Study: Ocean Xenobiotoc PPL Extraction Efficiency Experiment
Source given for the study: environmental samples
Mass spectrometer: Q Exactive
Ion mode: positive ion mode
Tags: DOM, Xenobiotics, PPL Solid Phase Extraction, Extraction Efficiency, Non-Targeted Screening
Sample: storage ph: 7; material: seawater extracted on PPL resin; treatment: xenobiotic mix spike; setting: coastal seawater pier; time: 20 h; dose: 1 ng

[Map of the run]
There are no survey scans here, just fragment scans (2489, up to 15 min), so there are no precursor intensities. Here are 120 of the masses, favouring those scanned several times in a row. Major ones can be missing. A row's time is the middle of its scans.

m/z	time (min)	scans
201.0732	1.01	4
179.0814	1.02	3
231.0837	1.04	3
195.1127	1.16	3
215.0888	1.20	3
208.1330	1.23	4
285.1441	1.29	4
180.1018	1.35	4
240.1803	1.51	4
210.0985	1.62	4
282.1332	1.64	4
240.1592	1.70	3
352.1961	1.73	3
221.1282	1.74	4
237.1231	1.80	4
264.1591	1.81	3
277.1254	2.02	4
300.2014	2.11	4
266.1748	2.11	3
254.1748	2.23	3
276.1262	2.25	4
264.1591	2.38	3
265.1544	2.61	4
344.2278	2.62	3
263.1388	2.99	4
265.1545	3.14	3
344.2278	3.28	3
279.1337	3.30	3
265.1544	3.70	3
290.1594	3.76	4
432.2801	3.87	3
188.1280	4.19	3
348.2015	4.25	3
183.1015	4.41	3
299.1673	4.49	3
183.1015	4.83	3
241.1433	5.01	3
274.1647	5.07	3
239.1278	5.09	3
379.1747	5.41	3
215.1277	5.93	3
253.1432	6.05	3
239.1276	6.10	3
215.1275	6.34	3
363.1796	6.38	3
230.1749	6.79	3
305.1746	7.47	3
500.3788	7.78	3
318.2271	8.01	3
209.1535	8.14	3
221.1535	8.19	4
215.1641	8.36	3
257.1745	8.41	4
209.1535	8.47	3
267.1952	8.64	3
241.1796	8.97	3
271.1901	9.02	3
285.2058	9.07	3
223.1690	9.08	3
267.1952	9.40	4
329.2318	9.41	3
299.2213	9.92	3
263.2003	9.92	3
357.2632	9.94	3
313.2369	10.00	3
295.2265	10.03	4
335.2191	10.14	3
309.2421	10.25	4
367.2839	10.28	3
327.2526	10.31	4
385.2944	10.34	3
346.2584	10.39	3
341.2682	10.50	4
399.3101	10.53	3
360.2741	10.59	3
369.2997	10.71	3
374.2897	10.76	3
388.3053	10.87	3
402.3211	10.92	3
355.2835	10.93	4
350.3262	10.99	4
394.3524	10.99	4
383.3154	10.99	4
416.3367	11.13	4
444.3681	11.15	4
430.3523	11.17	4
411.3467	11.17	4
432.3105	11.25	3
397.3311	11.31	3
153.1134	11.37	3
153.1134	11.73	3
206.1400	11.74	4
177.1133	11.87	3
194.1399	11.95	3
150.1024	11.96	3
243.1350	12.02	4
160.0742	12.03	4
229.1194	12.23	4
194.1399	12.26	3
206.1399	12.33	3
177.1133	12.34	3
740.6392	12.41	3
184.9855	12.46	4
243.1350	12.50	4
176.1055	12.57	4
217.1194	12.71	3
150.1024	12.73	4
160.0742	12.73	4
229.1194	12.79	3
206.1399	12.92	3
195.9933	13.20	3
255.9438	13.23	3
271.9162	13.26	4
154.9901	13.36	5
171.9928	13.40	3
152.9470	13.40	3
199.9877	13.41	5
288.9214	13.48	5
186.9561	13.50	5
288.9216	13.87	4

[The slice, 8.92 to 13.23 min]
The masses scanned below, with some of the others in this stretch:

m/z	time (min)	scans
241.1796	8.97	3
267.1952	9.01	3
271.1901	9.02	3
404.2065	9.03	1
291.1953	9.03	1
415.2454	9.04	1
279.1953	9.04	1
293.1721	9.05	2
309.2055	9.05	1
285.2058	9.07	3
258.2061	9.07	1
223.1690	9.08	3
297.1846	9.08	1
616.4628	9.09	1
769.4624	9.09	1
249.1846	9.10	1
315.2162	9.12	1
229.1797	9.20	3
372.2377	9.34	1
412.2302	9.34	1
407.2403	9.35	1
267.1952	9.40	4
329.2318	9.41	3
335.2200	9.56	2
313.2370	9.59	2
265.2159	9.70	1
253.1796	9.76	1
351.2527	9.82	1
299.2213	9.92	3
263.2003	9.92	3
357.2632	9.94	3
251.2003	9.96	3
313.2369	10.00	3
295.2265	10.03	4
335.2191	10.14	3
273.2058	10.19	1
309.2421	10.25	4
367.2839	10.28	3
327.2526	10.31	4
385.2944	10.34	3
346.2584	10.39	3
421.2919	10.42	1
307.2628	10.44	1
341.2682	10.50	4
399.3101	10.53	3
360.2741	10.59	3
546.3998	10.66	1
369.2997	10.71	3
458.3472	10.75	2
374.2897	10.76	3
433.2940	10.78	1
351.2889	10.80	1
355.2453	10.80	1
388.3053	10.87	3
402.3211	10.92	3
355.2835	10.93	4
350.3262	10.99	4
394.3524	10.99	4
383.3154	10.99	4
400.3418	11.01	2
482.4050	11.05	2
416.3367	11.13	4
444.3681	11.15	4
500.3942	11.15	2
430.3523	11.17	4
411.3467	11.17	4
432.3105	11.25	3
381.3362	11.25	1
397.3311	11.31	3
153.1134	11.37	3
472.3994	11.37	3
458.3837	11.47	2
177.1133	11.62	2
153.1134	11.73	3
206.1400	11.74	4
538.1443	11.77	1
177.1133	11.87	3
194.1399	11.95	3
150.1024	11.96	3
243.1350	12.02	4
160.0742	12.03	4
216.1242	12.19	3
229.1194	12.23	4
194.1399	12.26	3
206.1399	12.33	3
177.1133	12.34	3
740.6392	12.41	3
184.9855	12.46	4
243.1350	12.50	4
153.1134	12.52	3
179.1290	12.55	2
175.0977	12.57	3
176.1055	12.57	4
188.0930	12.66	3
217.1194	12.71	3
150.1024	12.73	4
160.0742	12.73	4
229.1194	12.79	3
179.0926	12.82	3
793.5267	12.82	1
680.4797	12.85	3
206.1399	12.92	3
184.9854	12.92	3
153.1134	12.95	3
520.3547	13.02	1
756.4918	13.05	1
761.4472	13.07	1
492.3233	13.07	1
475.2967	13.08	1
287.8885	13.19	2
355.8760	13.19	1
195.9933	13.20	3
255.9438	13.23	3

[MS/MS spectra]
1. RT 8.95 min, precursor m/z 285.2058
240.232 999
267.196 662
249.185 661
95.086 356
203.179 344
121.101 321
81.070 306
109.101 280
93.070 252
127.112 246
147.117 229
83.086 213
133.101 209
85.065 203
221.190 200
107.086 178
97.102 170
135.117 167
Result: Fragment formulas: 267.196 C16H27O3+, 249.185 C16H25O2+, 203.179 C15H23+, 109.101 C8H13+, 95.086 C7H11+, 81.070 C6H9+. Ion formula C16H29O4+; adduct and structure open. Confidence 1.00.

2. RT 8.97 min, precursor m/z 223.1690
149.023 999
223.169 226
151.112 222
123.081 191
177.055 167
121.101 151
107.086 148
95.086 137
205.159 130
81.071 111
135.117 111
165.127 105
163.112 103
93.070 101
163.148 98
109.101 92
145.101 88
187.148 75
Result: Fragments: 151.112 C10H15O+, 107.086 C8H11+, 95.086 C7H11+. Ion formula C14H23O2+; adduct and structure open. Confidence 0.96.

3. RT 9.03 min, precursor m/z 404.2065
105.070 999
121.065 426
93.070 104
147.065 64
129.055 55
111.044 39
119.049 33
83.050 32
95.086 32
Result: Fragment formulas: 147.065 C6H11O4+, 121.065 C8H9O+, 105.070 C8H9+, 93.070 C7H9+. Ion C22H30NO6+, likely [M+NH4]+ of C22H26O6; structure open. Confidence 0.94.
Possible structures for C22H26O6 [M+NH4]+ (probability):
- 0.47 Cc1ccc(C2OC3COC(c4ccc(C)cc4)OC3C(C(O)CO)O2)cc1
- 0.09 Cc1ccc(C2OCC(C(O)C(O)C3COC(c4ccc(C)cc4)O3)O2)cc1
- 0.04 Cc1ccccc1C1OC2COC(c3ccccc3C)OC2C(C(O)CO)O1
- 0.03 Cc1ccc(C2OCC(C3OC(c4ccc(C)cc4)OC3C(O)CO)O2)cc1
- 0.37 not listed

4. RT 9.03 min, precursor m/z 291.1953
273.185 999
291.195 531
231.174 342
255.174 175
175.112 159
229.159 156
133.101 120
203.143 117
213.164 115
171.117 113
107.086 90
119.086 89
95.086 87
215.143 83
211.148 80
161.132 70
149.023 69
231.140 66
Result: Assigned ions: 273.185 C18H25O2+, 255.174 C18H23O+, 231.174 C16H23O+. Ion formula C18H27O3+; adduct and structure open. Confidence 1.00.

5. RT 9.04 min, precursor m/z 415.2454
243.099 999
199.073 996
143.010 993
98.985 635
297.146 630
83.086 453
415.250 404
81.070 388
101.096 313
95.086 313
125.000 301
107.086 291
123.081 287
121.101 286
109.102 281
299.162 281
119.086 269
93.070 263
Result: Assigned ions: 297.146 C12H26O6P+, 243.099 C8H20O6P+, 199.073 C6H16O5P+, 143.010 C2H8O5P+, 98.985 H4O4P+, 83.086 C6H11+. [M+H]+ of C18H39O8P; best candidate, uncertain: bis(2-butoxyethyl) 2-(3-hydroxybutoxy)ethyl phosphate, CCCCOCCOP(=O)(OCCOCCCC)OCCOCCC(C)O. Confidence 0.55. Likely class: Organic phosphoric acids and derivatives.
Possible structures for C18H39O8P [M+H]+ (probability):
- 0.55 bis(2-butoxyethyl) 2-(3-hydroxybutoxy)ethyl phosphate, CCCCOCCOP(=O)(OCCOCCCC)OCCOCCC(C)O
- 0.10 bis(2-butoxyethyl) 2-(4-hydroxybutoxy)ethyl phosphate, CCCCOCCOP(=O)(OCCOCCCC)OCCOCCCCO
- 0.05 bis(2-butoxyethyl) 2-(1-hydroxybutoxy)ethyl phosphate, CCCCOCCOP(=O)(OCCOCCCC)OCCOC(O)CCC
- 0.04 bis(2-butoxyethyl) 2-(2-hydroxybutoxy)ethyl phosphate, CCCCOCCOP(=O)(OCCOCCCC)OCCOCC(O)CC (in silico)
- 0.26 not listed

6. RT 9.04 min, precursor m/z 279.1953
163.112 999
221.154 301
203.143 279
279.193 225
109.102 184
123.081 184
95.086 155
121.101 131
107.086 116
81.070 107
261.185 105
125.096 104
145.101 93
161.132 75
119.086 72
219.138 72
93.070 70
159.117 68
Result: Peaks explained: 221.154 C14H21O2+, 203.143 C14H19O+, 163.112 C11H15O+, 109.102 C8H13+. Ion formula C17H27O3+; adduct and structure open. Confidence 1.00.

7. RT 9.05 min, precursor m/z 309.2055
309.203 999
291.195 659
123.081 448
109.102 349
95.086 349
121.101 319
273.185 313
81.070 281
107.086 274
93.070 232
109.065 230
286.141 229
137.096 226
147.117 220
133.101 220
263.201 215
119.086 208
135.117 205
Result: Peaks explained: 291.195 C18H27O3+, 273.185 C18H25O2+, 109.102 C8H13+, 107.086 C8H11+, 95.086 C7H11+, 81.070 C6H9+. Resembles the [M+H-2H2O]+ spectrum of FA 18:2;O3 (m/z 293.2111); the precursor differs by +O. That gives C18H29O4+. Treat the relationship as a lead only.

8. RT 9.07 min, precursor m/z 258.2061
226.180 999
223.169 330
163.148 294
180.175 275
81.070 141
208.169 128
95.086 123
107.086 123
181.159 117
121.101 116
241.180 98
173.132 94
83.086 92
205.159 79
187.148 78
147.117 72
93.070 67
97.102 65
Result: Fragment formulas: 226.180 C13H24NO2+, 223.169 C14H23O2+, 180.175 C12H22N+, 163.148 C12H19+. Ion C14H28NO3+, likely [M+H]+ of C14H27NO3; structure open. Confidence 0.97.
Possible structures for C14H27NO3 [M+H]+ (probability):
- 0.09 COC(=O)CCCCCCCCCCCC(N)=O (in silico)
- 0.03 14-amino-14-oxotetradecanoic acid, NC(=O)CCCCCCCCCCCCC(=O)O (in silico)
- 0.88 not listed

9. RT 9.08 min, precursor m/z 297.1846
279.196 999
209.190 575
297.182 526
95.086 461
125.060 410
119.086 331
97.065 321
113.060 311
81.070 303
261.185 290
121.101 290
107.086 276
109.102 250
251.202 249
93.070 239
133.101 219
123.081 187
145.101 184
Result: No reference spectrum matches. No confident formula. Small ions: 125.060 C7H9O2+, 119.086 C9H11+, 113.060 C6H9O2+, 97.065 C6H9O+, 95.086 C7H11+.

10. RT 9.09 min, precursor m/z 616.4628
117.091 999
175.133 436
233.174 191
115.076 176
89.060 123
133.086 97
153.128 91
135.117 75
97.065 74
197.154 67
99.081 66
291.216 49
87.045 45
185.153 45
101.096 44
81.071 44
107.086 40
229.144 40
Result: Assigned product ions: 233.174 C12H25O4+, 175.133 C9H19O3+, 117.091 C6H13O2+. Likely PPG (10), CC(O)COC(C)COC(C)COC(C)COC(C)COC(C)COC(C)COC(C)COC(C)COC(C)CO or a close isomer (C30H62O11, [M+NH4]+). Confidence 0.87. Likely class: Organooxygen compounds.
Possible structures for C30H62O11 [M+NH4]+ (probability):
- 0.46 PPG (10), CC(O)COC(C)COC(C)COC(C)COC(C)COC(C)COC(C)COC(C)COC(C)COC(C)CO
- 0.05 CC(O)COC(C)COC(C)COC(C)COC(C)COCC(C)OCC(C)OCC(C)OCC(C)OCC(C)O
- 0.49 not listed

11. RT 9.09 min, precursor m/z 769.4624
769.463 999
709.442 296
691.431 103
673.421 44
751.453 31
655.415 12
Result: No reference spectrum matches. No confident formula. Losses from the precursor: H2O to 751.453, C2H4O2 to 709.442.

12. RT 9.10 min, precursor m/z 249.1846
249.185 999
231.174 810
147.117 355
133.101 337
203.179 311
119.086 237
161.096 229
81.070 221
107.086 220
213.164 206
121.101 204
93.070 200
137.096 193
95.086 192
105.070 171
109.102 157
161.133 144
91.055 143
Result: Assigned product ions: 231.174 C16H23O+, 147.117 C11H15+. Ion formula C16H25O2+; adduct and structure open. Confidence 1.00.

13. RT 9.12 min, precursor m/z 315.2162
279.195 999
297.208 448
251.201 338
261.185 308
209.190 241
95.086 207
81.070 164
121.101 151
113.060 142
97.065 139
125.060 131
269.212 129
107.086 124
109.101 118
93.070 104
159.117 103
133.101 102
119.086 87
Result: Assigned product ions: 279.195 C17H27O3+, 261.185 C17H25O2+, 251.201 C16H27O2+. Ion formula C17H31O5+; adduct and structure open. Confidence 1.00.

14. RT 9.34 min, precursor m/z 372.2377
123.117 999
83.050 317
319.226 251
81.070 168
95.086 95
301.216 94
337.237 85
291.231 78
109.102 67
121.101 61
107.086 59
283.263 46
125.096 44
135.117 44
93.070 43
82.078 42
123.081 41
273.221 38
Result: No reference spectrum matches. Tentative formulas, best first: C19H34NO6+ 0.56. If C19H34NO6+: fragments: 123.117 C9H15+, 109.102 C8H13+, 107.086 C8H11+, 95.086 C7H11+, 83.050 C5H7O+, 81.070 C6H9+.

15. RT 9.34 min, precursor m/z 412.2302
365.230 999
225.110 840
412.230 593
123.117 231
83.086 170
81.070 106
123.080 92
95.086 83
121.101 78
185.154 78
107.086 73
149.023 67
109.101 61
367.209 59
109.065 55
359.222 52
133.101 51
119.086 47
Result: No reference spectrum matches. Tentative formulas, best first: C19H33F3NO5+ 0.22. Small ions: 123.117 C9H15+, 107.086 C8H11+, 95.086 C7H11+, 83.086 C6H11+, 81.070 C6H9+.

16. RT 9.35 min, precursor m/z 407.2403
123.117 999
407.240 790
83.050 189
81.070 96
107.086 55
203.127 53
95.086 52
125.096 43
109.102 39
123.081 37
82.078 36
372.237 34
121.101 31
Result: Ion C21H36NaO6+, likely [M+Na]+ of C21H36O6; structure open. This ion alone may not settle the call. Confidence 0.74.

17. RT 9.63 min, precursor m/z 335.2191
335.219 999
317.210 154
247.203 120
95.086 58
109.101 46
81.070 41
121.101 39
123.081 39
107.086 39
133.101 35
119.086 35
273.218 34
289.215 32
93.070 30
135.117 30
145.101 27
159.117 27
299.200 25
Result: Fragment formulas: 317.210 C18H30NaO3+, 247.203 C15H28NaO+. Ion C18H32NaO4+, likely [M+Na]+ of C18H32O4; structure open. Confidence 0.79.

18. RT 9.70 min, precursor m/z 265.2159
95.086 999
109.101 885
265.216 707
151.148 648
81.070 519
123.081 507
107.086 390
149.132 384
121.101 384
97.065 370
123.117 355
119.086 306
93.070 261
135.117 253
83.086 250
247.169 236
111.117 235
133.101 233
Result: Ion formula C17H29O2+; adduct and structure open. A better scan would help confirm this. Confidence 0.98.

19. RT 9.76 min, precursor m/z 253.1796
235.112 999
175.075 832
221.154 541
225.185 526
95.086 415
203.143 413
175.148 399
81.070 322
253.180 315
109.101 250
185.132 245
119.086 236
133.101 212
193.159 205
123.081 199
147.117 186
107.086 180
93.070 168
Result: Assigned product ions: 225.185 C14H25O2+, 221.154 C14H21O2+, 203.143 C14H19O+, 95.086 C7H11+. Ion formula C15H25O3+; adduct and structure open. Confidence 1.00.

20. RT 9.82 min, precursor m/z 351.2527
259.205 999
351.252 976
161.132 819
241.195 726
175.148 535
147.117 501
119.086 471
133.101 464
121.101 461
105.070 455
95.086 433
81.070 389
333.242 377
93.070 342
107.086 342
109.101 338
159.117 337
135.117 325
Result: Fragments: 259.205 C18H27O+, 161.132 C12H17+. Probably MG 18:4, C21H34O4, as [M+H]+. Confidence 0.71.

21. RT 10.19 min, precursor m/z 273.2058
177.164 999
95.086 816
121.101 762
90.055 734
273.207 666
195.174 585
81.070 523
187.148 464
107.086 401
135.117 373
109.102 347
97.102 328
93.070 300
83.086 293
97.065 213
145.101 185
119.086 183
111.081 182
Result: Peaks explained: 195.174 C13H23O+, 177.164 C13H21+, 95.086 C7H11+. [M+H]+ of C15H28O4; a weak lead is 14-methoxy-14-oxotetradecanoic acid, COC(=O)CCCCCCCCCCCCC(=O)O or something close to it. Confidence 0.51. Likely class: Fatty Acyls.
Possible structures for C15H28O4 [M+H]+ (probability):
- 0.43 14-methoxy-14-oxotetradecanoic acid, COC(=O)CCCCCCCCCCCCC(=O)O
- 0.06 Pentadecanedioic acid, O=C(O)CCCCCCCCCCCCCC(=O)O
- 0.51 not listed

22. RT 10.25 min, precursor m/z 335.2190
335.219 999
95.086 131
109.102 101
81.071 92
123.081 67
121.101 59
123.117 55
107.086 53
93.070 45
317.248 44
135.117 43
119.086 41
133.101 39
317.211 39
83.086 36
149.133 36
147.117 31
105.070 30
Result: Fragments: 109.102 C8H13+, 95.086 C7H11+, 81.071 C6H9+. Ion C18H32NaO4+, likely [M+Na]+ of C18H32O4; structure open. Confidence 0.88.

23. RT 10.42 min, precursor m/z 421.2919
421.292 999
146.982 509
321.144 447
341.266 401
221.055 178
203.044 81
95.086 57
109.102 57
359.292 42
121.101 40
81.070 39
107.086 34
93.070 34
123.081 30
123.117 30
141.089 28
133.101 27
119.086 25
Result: Ion formula C23H42NaO5+; adduct and structure open. This ion alone may not settle the call.

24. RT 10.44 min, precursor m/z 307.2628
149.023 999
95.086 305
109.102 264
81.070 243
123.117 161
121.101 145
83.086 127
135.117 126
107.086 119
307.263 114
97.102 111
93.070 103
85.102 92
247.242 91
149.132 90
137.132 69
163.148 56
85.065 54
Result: Assigned product ions: 109.102 C8H13+, 95.086 C7H11+. Ion formula C20H35O2+; adduct and structure open. Confidence 1.00.

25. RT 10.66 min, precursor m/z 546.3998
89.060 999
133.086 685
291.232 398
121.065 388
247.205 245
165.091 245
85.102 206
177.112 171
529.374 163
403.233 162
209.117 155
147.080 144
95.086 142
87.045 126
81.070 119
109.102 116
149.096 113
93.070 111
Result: Fragment formulas: 291.232 C19H31O2+, 247.205 C17H27O+, 165.091 C10H13O2+, 121.065 C8H9O+. [M+NH4]+ of C29H52O8; a weak lead is CCCCCCCCCc1ccc(OCCOCCOCCOCCOCCOCCOCCO)cc1 or something close to it. Confidence 0.52.
Possible structures for C29H52O8 [M+NH4]+ (probability):
- 0.23 CCCCCCCCCc1ccc(OCCOCCOCCOCCOCCOCCOCCO)cc1
- 0.11 CCCCCCC(C)(C)c1ccc(OCCOCCOCCOCCOCCOCCOCCO)cc1
- 0.05 CCCCCCCCCc1ccccc1OCCOCCOCCOCCOCCOCCOCCO
- 0.04 CCC(C)CCC(CC)c1ccc(OCCOCCOCCOCCOCCOCCOCCO)cc1
- 0.57 not listed

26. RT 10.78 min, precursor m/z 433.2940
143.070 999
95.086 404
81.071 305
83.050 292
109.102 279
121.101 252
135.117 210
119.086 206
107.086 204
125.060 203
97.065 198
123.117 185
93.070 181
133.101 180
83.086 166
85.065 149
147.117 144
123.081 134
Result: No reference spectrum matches. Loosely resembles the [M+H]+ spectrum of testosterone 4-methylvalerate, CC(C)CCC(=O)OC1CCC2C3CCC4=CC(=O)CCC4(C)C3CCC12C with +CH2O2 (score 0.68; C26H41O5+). Tentative formulas, best first: C26H41O5+ 0.86. If C26H41O5+: fragment formulas: 143.070 C7H11O3+, 95.086 C7H11+.

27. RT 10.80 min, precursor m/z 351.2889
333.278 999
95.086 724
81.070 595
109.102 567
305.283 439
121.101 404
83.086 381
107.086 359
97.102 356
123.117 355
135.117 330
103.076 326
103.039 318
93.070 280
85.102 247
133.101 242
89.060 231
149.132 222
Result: Peaks explained: 95.086 C7H11+, 81.070 C6H9+. Ion formula C22H39O3+; adduct and structure open. Confidence 1.00.

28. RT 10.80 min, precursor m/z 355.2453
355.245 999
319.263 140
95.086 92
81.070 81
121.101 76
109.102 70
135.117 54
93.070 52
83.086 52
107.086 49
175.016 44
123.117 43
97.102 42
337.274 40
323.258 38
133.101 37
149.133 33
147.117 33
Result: Tentative composition C18H36NaO5+. This ion alone may not settle the call. Confidence 0.57.

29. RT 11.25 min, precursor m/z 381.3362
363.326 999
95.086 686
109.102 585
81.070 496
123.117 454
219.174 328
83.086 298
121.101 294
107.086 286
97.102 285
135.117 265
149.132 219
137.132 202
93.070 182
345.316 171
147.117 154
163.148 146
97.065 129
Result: Fragment formulas: 363.326 C24H43O2+, 109.102 C8H13+, 95.086 C7H11+. A weak lead: FA 24:1;O2, C24H46O4, [M+H-H2O]+. Confidence 0.66.

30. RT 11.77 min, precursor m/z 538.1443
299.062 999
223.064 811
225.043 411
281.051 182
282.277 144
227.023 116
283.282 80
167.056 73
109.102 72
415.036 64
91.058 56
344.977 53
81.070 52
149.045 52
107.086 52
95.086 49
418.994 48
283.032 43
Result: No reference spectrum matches. No confident formula. Small ions: 149.045 C5H9O5+, 109.102 C8H13+, 107.086 C8H11+, 81.070 C6H9+.

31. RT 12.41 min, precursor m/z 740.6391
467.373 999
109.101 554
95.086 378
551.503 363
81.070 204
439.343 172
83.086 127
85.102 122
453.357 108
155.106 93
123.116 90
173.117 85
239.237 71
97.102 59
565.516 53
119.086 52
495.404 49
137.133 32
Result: Fragments: 551.503 C35H67O4+, 467.373 C28H51O5+, 109.101 C8H13+, 95.086 C7H11+. Tentative composition C44H86NO7+.

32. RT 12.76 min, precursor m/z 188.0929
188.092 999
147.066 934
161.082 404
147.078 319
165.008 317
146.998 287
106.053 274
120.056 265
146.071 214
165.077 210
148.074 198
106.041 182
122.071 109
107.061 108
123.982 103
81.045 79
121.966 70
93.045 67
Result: Tentative composition C9H10N5+. The call may need more than this one scan. Confidence 0.82.

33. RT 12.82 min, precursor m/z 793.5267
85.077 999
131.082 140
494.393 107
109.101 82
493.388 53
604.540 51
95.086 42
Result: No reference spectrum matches. No confident formula. Small ions: 131.082 C5H11N2O2+, 109.101 C8H13+, 85.077 C4H9N2+.

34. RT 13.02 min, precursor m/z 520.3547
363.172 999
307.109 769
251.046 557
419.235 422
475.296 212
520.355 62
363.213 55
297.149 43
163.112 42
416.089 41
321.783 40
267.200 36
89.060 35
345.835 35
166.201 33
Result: Fragment formulas: 419.235 C24H36O4P+, 363.172 C20H28O4P+, 307.109 C16H20O4P+, 251.046 C12H12O4P+, 163.112 C11H15O+. [M+NH4]+ of C30H47O4P; best candidate, uncertain: bis(2,4-ditert-butylphenyl) ethyl phosphate, CCOP(=O)(Oc1ccc(C(C)(C)C)cc1C(C)(C)C)Oc1ccc(C(C)(C)C)cc1C(C)(C)C. Confidence 0.64.
Possible structures for C30H47O4P [M+NH4]+ (probability):
- 0.64 bis(2,4-ditert-butylphenyl) ethyl phosphate, CCOP(=O)(Oc1ccc(C(C)(C)C)cc1C(C)(C)C)Oc1ccc(C(C)(C)C)cc1C(C)(C)C
- 0.36 not listed

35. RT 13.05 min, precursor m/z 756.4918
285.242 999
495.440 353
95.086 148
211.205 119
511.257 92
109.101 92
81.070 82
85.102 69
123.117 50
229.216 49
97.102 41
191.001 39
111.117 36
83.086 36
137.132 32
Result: Fragment formulas: 495.440 C31H59O4+, 285.242 C17H33O3+, 95.086 C7H11+. sulfoquinovosyldiacylglycerol; SQDG 14:0_14:0; C37H70O12S; [M+NH4]+.

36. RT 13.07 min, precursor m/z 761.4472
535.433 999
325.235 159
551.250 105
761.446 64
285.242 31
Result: Comes out with scan 35, and the two masses fit one molecule, C37H70O12S, as [M+NH4]+ there and [M+Na]+ here. Probably SQDG 28:0, C37H70O12S, as [M+Na]+. Confidence 0.73.

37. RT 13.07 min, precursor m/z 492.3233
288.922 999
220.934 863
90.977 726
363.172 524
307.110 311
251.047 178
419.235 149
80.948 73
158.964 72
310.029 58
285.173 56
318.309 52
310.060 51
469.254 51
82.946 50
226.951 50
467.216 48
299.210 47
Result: Ion formula C28H47NO4P+; adduct and structure open. This ion alone may not settle the call. Much of the strong signal is not assigned to this ion.

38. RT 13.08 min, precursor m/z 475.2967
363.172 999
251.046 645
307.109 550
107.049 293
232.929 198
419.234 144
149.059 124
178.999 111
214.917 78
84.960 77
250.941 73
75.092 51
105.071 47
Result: Peaks explained: 419.234 C24H36O4P+, 363.172 C20H28O4P+, 307.109 C16H20O4P+, 251.046 C12H12O4P+, 107.049 C7H7O+. Ion C28H44O4P+, likely [M+H]+ of C28H43O4P; structure open. Confidence 0.85.

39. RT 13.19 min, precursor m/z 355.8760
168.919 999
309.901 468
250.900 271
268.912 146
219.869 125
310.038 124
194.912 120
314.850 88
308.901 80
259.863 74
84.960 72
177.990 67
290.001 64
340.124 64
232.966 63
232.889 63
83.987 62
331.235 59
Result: Reads as inorganic or metal-containing ion. Confidence 0.80.

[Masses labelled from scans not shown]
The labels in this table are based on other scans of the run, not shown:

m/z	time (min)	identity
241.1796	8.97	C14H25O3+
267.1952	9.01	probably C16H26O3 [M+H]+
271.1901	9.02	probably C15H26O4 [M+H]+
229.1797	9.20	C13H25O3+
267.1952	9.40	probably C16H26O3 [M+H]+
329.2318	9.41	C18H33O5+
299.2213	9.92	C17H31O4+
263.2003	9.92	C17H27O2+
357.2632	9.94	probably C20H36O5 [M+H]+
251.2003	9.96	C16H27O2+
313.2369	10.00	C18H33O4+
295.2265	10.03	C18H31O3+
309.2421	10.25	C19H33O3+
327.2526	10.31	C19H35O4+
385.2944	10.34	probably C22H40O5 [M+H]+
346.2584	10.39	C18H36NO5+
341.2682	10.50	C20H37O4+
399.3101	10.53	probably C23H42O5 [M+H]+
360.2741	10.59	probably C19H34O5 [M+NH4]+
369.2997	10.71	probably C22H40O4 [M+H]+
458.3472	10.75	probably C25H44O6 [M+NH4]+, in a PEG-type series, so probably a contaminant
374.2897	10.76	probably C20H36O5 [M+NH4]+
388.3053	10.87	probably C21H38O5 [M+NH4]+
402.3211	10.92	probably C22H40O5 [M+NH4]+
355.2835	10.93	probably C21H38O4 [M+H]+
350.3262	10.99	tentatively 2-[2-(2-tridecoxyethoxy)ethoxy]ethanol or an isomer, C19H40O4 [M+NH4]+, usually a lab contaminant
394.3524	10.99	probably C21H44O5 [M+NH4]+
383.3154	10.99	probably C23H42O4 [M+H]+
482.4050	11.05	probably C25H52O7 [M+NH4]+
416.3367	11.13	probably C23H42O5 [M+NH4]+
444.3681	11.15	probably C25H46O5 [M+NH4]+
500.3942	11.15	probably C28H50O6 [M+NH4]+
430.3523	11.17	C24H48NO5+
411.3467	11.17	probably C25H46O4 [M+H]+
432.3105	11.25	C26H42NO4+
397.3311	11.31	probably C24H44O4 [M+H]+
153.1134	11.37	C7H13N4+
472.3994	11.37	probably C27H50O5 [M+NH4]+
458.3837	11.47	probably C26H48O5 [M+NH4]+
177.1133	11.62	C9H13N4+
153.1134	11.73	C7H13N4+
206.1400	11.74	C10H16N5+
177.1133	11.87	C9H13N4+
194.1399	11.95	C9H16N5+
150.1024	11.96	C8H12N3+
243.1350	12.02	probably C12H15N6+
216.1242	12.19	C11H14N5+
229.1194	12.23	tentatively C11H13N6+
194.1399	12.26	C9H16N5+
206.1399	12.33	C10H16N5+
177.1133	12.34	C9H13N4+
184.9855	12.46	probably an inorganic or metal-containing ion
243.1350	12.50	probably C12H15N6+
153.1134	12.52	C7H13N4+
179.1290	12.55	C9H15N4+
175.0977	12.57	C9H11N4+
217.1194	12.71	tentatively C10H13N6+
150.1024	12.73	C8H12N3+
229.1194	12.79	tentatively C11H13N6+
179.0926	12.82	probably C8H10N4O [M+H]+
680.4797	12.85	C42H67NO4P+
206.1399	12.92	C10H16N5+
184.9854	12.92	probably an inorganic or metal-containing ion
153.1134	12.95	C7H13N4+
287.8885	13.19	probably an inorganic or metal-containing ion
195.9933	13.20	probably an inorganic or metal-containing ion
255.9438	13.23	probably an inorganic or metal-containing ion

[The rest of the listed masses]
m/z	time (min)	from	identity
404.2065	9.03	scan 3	probably C22H26O6 [M+NH4]+
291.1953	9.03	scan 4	C18H27O3+
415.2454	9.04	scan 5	tentatively bis(2-butoxyethyl) 2-(3-hydroxybutoxy)ethyl phosphate, C18H39O8P [M+H]+, usually a lab contaminant
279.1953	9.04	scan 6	C17H27O3+
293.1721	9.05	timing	probably [M+Na]+ of the molecule that gives 271.1901 (C15H26O4)
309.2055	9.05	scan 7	C18H29O4+
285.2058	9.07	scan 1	C16H29O4+
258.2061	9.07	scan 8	probably C14H27NO3 [M+H]+
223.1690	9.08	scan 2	C14H23O2+
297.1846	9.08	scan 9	no label
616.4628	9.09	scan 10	likely PPG (10) or an isomer, C30H62O11 [M+NH4]+, usually a lab contaminant
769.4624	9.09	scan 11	no label
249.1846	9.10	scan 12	C16H25O2+
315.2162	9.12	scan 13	C17H31O5+
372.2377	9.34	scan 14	no label
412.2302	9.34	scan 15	no label
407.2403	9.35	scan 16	probably C21H36O6 [M+Na]+
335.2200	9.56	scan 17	probably C18H32O4 [M+Na]+
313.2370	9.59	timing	probably [M+H]+ of the molecule that gives 335.2200 (C18H32O4)
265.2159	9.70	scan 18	probably C17H29O2+
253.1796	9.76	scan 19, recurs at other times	C15H25O3+ (perhaps background, or a peak's tail)
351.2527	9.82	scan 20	likely MG 18:4, C21H34O4 [M+H]+
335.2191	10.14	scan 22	probably C18H32O4 [M+Na]+
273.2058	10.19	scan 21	tentatively 14-methoxy-14-oxotetradecanoic acid or an isomer, C15H28O4 [M+H]+
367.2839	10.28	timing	probably [M+H-H2O]+ of the molecule that gives 385.2944 (C22H40O5)
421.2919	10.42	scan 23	probably C23H42NaO5+
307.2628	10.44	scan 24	C20H35O2+
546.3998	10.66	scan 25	tentatively CCCCCCCCCc1ccc(OCCOCCOCCOCCOCCOCCOCCO)cc1 or an isomer, C29H52O8 [M+NH4]+, usually a lab contaminant
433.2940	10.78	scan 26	no label
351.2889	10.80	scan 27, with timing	probably [M+H-H2O]+ of the molecule that gives 369.2997 (C22H40O4)
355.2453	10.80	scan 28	tentatively C18H36NaO5+
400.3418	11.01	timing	probably [M+NH4]+ of the molecule that gives 383.3154 (C23H42O4)
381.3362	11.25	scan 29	tentatively FA 24:1;O2, C24H46O4 [M+H-H2O]+
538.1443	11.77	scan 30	no label
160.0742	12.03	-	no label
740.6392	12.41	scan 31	tentatively C44H86NO7+
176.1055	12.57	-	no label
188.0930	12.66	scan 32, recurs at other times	tentatively C9H10N5+ (perhaps background, or a peak's tail)
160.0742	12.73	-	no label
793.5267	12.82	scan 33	no label
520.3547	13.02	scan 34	tentatively bis(2,4-ditert-butylphenyl) ethyl phosphate, C30H47O4P [M+NH4]+, usually a lab contaminant
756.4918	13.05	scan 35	SQDG 14:0_14:0, C37H70O12S [M+NH4]+
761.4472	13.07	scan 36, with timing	probably [M+Na]+ of the molecule that gives 756.4918 (SQDG 14:0_14:0)
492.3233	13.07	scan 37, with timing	probably [M+NH4]+ of the molecule that gives 475.2967 (C28H43O4P)
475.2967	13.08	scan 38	probably C28H43O4P [M+H]+
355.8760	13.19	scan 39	probably an inorganic or metal-containing ion

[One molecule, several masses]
- At 9.02 min, 2 masses probably come from one molecule, C15H26O4: 271.1901 [M+H]+ and 293.1721 [M+Na]+.
- At 9.56 min, 2 masses probably come from one molecule, C18H32O4: 335.2200 [M+Na]+ and 313.2370 [M+H]+.
- At 10.34 min, 2 masses probably come from one molecule, C22H40O5: 385.2944 [M+H]+ and 367.2839 [M+H-H2O]+.
- At 10.71 min, 2 masses probably come from one molecule, C22H40O4: 369.2997 [M+H]+ and 351.2889 [M+H-H2O]+.
- At 10.99 min, 2 masses probably come from one molecule, C23H42O4: 383.3154 [M+H]+ and 400.3418 [M+NH4]+.
- At 13.05 min, 2 masses probably come from one molecule, SQDG 14:0_14:0 (C37H70O12S): 756.4918 [M+NH4]+ and 761.4472 [M+Na]+.
- At 13.08 min, 2 masses probably come from one molecule, C28H43O4P: 475.2967 [M+H]+ and 492.3233 [M+NH4]+.